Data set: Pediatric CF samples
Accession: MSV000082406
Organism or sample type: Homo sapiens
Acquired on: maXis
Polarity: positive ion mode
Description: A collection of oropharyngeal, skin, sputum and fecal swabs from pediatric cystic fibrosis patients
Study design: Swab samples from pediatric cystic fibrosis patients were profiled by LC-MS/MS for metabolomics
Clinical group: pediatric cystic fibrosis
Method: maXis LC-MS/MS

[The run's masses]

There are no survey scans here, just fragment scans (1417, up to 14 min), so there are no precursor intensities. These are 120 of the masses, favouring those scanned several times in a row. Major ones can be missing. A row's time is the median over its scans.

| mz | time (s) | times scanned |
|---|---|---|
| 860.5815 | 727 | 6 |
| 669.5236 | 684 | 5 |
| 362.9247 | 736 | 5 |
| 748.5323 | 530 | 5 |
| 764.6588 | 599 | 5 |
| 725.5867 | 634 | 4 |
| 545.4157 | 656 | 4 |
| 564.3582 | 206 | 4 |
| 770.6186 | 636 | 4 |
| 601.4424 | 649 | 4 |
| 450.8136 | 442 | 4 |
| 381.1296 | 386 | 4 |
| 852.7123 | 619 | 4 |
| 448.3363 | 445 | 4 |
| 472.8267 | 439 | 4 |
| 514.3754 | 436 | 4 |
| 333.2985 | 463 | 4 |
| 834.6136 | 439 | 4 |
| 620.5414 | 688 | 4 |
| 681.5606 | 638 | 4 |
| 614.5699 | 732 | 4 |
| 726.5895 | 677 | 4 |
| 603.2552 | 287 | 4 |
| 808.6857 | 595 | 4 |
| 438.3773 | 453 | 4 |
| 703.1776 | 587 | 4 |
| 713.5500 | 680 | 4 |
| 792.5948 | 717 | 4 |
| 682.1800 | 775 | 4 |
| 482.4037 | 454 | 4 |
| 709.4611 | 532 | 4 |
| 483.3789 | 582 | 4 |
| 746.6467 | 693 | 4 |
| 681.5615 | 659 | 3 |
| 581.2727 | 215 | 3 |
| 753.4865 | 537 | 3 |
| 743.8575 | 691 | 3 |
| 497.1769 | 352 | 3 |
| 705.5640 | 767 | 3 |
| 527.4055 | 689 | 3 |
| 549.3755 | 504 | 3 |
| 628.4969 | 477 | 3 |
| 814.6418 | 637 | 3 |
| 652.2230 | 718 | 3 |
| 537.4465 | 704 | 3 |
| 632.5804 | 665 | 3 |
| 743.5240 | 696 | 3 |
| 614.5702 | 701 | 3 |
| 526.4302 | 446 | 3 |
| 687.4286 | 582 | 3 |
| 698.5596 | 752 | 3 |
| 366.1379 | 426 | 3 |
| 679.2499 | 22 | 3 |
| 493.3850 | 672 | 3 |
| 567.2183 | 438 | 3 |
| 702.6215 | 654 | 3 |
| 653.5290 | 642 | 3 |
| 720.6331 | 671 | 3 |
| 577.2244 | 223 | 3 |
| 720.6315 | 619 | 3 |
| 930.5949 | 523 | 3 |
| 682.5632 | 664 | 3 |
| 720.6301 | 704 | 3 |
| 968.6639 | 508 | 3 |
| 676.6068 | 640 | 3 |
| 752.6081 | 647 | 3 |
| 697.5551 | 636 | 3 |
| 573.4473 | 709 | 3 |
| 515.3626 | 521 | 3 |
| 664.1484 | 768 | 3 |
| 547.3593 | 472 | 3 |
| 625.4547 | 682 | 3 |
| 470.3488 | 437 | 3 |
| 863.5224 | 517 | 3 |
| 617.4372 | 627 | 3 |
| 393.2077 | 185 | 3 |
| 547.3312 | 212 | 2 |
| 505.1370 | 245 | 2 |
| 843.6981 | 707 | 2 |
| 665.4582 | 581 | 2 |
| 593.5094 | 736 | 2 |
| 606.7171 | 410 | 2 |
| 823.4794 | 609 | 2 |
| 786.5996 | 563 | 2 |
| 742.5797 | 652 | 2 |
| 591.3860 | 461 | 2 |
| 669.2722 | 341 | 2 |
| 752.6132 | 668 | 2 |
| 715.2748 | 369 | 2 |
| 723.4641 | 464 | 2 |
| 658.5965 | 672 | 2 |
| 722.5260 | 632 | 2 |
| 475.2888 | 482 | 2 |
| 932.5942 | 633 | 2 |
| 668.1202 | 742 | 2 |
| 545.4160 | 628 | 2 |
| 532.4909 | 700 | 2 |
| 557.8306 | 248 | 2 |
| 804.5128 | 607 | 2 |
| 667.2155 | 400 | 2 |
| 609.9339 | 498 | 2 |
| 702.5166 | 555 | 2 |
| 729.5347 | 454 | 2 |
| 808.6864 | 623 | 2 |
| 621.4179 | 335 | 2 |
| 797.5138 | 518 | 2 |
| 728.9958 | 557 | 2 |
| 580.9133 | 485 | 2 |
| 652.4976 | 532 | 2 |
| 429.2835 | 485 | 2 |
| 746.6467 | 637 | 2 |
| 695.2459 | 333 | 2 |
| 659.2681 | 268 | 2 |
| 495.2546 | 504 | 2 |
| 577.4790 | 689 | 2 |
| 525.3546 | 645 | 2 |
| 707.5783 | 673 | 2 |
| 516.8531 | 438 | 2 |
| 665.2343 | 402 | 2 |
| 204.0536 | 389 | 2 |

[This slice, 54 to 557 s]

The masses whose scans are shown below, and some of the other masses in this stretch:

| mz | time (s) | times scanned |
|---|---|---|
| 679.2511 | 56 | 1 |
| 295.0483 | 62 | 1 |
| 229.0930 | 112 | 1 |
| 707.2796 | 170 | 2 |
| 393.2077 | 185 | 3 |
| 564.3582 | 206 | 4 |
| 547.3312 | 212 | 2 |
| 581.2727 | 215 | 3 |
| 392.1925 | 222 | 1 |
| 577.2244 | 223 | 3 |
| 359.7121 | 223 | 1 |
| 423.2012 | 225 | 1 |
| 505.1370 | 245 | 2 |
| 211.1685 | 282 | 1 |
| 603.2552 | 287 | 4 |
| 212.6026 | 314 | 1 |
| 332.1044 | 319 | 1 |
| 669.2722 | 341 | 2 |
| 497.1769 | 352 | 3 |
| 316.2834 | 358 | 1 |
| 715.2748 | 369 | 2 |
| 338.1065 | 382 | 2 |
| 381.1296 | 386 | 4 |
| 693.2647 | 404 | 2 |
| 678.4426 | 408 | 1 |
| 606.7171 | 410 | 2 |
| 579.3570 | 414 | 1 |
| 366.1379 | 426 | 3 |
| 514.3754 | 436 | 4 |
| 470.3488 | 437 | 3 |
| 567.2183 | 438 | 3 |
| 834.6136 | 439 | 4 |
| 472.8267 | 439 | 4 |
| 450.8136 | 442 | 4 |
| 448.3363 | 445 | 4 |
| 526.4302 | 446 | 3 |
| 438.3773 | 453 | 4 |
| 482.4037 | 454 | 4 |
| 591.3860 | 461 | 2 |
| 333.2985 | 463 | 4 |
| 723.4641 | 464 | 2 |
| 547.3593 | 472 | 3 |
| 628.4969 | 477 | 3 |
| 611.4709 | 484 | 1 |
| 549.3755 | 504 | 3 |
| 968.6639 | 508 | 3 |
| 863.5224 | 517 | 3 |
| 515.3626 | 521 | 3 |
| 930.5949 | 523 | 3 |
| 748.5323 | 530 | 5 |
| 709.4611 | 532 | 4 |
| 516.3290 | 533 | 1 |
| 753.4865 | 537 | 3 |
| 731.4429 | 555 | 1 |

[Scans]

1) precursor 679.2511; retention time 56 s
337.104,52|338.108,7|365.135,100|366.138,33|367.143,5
Tentative formulas, best first: C26H44N2NaO17+, score 0.11. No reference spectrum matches.

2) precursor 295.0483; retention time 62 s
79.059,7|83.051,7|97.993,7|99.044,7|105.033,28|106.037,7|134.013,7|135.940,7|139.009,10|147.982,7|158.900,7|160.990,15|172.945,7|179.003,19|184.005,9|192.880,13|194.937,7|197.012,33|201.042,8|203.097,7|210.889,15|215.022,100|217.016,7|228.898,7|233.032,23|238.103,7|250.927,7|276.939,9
Fragments with one fitting formula: 99.044 C5H7O2+. Formula: undetermined. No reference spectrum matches.

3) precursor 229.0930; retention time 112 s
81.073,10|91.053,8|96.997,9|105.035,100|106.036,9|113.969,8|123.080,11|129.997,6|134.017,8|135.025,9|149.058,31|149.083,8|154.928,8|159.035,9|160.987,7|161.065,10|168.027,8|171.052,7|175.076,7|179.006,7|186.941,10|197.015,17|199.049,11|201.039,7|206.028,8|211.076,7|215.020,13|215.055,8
Fragments with one fitting formula: 123.080 C8H11O+. Formula: undetermined. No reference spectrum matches.

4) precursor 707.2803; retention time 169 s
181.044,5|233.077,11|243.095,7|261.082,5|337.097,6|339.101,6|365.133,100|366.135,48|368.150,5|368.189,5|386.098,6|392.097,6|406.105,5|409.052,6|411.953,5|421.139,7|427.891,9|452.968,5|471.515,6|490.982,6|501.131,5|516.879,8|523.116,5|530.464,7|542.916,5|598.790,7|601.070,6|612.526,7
Tentative composition C40H44NaO10+. (p = 0.58).
Annotated peaks:
  m/z 233.077 C11H14NaO4+
  m/z 261.082 C7H17O10+
  m/z 339.101 C23H15O3+
  m/z 409.052 C19H14NaO9+
  m/z 421.139 C26H22NaO4+
  m/z 501.131 C30H22NaO6+

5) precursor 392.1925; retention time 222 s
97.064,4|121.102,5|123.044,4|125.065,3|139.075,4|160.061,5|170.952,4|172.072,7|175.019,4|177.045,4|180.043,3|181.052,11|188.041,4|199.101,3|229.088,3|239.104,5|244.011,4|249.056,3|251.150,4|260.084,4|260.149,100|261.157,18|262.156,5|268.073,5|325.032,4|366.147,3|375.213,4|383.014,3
Likely formula C18H25N5O5 ([M+H]+, ion C18H26N5O5+). A better scan would help confirm this. (p = 0.84).
Annotated peaks:
  m/z 121.102 C9H13+
  m/z 139.075 C8H11O2+
  m/z 181.052 C12H7NO+•
  m/z 260.149 C13H18N5O+
Chance of each structure for C18H25N5O5 [M+H]+:
  0.16 CCCCCC(O)c1cnc2c3ncn(C4OC(CO)C(O)C4O)c3ncn12 (in silico)
  0.09 CCCCCC(O)C#Cc1nc(N)c2ncn(C3OC(CO)C(O)C3O)c2n1
  0.75 other

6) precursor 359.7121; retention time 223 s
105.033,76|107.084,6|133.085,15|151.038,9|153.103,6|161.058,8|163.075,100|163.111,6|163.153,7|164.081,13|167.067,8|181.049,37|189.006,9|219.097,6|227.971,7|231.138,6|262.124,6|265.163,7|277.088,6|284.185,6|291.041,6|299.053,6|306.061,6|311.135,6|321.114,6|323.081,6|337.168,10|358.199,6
Fragments with one fitting formula: 107.084 C8H11+. Formula: undetermined. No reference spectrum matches.

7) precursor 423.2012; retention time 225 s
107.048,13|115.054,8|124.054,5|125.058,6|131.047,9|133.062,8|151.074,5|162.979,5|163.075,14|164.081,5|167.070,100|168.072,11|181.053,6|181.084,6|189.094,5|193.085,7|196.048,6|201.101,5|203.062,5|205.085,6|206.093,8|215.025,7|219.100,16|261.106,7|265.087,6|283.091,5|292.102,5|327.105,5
Tentatively 5,5'-Dimethoxysecoisolariciresinol, COc1cc(CC(CO)C(CO)Cc2cc(OC)c(O)c(OC)c2)cc(OC)c1O (C22H30O8, [M+H]+). A better scan would help confirm this. (p = 0.53).
Annotated peaks:
  m/z 107.048 C7H7O+
  m/z 115.054 C9H7+
  m/z 125.058 C7H9O2+
  m/z 151.074 C9H11O2+
  m/z 163.075 C10H11O2+
  m/z 167.070 C9H11O3+
  m/z 193.085 C11H13O3+
  m/z 205.085 C12H13O3+
  m/z 219.100 C13H15O3+
Chance of each structure for C22H30O8 [M+H]+:
  0.53 5,5'-Dimethoxysecoisolariciresinol, COc1cc(CC(CO)C(CO)Cc2cc(OC)c(O)c(OC)c2)cc(OC)c1O
  0.03 COc1cc(CC(O)C(O)CC(O)CCc2cc(OC)c(O)c(OC)c2)ccc1O
  0.44 other

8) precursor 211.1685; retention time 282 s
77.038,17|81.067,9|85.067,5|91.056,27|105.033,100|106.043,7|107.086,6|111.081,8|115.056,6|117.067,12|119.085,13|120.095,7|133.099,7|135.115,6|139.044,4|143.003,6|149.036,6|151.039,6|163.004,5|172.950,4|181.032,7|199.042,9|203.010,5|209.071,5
Composition C13H23O2+; not identified further.

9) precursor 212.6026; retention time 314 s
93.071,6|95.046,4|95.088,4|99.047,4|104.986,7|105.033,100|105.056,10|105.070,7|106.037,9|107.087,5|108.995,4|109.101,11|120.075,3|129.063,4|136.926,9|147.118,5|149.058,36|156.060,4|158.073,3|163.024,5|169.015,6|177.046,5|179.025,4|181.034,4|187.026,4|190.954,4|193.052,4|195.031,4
Formula: undetermined. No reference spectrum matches.

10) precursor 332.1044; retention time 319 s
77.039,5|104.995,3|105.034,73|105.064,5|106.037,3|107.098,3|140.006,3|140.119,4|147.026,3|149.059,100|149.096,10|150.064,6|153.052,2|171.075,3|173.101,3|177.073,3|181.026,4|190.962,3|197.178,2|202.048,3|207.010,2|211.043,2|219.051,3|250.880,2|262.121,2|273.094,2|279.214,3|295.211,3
Fragments with one fitting formula: 149.096 C10H13O+, 77.039 C6H5+. Formula: undetermined. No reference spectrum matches.

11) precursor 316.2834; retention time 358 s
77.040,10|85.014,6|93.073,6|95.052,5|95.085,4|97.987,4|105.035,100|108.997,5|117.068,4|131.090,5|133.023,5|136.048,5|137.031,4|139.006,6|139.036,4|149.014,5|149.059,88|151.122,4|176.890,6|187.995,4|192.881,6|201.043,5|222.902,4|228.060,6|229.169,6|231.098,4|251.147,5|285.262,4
Tentative composition C18H38NO3+.

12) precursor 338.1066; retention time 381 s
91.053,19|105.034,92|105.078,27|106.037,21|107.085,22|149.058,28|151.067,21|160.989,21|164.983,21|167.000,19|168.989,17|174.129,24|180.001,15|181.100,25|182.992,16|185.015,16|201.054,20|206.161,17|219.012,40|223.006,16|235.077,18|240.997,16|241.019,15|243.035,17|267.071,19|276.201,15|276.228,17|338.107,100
Fragments with one fitting formula: 107.085 C8H11+. Formula: undetermined. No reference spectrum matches.

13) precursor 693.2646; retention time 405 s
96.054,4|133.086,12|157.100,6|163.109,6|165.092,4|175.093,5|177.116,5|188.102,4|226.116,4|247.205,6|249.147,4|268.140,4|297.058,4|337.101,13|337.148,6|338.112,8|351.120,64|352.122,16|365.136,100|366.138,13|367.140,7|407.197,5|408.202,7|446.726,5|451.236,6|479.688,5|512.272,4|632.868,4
Fragments with one fitting formula: 157.100 C12H13+, 133.086 C6H13O3+. Formula: undetermined. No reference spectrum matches.

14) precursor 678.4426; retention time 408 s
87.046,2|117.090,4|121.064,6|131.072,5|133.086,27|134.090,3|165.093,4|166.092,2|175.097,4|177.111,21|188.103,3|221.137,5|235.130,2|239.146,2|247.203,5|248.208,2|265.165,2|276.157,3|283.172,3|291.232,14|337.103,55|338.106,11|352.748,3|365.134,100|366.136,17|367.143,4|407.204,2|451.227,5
Tentative composition C34H64NO12+. The call may need more than this one scan.

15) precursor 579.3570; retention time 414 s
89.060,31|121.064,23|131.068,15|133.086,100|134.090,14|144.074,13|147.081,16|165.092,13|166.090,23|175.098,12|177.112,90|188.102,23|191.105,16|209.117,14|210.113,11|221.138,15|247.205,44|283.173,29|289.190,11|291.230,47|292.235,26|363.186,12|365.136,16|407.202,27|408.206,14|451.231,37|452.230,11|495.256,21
Fragments with one fitting formula: 133.086 C6H13O3+, 89.060 C4H9O2+. Formula: undetermined. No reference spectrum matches.

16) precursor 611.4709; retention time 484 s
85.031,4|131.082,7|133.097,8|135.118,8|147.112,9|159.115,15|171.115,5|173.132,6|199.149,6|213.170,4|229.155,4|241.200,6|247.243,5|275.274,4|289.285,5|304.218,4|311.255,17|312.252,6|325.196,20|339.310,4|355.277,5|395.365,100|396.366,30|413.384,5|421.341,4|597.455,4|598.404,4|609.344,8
Tentative composition C35H64NO7+. What was isolated is the M+1 isotope of that ion.

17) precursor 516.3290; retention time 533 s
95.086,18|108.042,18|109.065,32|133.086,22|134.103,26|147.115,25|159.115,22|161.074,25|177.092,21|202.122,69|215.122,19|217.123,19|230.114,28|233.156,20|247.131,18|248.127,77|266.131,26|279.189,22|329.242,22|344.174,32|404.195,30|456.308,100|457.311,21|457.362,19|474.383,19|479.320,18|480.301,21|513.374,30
Precursor loses C2H4O2 to 456.308. Fragments with one fitting formula: 133.086 C6H13O3+, 109.065 C7H9O+. Formula: undetermined. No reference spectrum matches.

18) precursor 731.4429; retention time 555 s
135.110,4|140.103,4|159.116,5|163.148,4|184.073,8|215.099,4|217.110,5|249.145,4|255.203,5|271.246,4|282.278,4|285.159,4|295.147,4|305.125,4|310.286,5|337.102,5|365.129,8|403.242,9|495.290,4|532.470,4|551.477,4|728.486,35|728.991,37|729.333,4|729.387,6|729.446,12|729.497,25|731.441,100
Fragments with one fitting formula: 163.148 C12H19+, 159.116 C12H15+. Formula: undetermined. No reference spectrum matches.

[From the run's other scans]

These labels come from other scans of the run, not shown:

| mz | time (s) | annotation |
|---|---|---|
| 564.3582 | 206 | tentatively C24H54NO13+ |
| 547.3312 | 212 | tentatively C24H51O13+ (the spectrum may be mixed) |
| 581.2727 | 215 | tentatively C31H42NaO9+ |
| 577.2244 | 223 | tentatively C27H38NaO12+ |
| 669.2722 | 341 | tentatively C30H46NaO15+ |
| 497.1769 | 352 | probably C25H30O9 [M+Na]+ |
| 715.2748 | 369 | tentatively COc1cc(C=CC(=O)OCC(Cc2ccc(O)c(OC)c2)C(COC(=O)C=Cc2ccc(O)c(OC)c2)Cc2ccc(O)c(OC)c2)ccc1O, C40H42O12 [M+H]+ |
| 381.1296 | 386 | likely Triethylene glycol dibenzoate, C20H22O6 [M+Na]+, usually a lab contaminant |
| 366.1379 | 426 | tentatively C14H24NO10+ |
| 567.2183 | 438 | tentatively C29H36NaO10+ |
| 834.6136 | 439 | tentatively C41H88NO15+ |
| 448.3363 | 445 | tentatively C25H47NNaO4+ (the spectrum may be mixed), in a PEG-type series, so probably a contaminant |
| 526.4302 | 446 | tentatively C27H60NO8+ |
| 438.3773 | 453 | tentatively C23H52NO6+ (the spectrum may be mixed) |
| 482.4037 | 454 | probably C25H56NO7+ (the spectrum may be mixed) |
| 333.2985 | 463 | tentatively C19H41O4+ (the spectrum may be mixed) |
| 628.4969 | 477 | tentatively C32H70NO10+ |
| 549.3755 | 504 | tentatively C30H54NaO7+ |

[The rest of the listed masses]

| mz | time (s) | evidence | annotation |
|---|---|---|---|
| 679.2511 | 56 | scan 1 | unassigned |
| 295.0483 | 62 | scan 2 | unassigned |
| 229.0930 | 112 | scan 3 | unassigned |
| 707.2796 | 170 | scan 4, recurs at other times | tentatively C40H44NaO10+ (perhaps background, or a peak's tail) |
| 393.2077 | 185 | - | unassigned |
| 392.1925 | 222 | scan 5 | probably C18H25N5O5 [M+H]+ |
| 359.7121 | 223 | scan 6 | unassigned |
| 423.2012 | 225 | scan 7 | tentatively 5,5'-Dimethoxysecoisolariciresinol, C22H30O8 [M+H]+ |
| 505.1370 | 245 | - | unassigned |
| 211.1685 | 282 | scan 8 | probably C13H23O2+ |
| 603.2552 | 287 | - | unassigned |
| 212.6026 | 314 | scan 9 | unassigned |
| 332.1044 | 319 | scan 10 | unassigned |
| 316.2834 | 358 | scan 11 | tentatively C18H38NO3+ |
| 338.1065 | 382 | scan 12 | unassigned |
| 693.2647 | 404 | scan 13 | unassigned |
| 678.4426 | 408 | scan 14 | tentatively C34H64NO12+ |
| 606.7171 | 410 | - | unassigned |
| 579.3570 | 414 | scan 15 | unassigned |
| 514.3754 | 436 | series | likely an ethoxylated polymer, in a series with steps of C2H4O |
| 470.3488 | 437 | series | likely an ethoxylated polymer, in a series with steps of C2H4O |
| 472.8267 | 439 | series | likely an ethoxylated polymer, in a series with steps of C2H4O |
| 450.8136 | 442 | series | likely an ethoxylated polymer, in a series with steps of C2H4O |
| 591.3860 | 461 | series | likely an ethoxylated polymer, in a series with steps of C2H4O |
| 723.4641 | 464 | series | likely an ethoxylated polymer, in a series with steps of C2H4O |
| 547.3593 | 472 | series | likely an ethoxylated polymer, in a series with steps of C2H4O |
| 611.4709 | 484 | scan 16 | perhaps an isotope peak of C35H64NO7+ |
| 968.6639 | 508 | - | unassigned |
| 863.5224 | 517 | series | likely an ethoxylated polymer, in a series with steps of C2H4O |
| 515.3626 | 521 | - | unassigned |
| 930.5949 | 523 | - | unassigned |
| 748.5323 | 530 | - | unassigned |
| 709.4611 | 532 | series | likely an ethoxylated polymer, in a series with steps of C2H4O |
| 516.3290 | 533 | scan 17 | unassigned |
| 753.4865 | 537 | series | likely an ethoxylated polymer, in a series with steps of C2H4O |
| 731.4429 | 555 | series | likely an ethoxylated polymer, in a series with steps of C2H4O |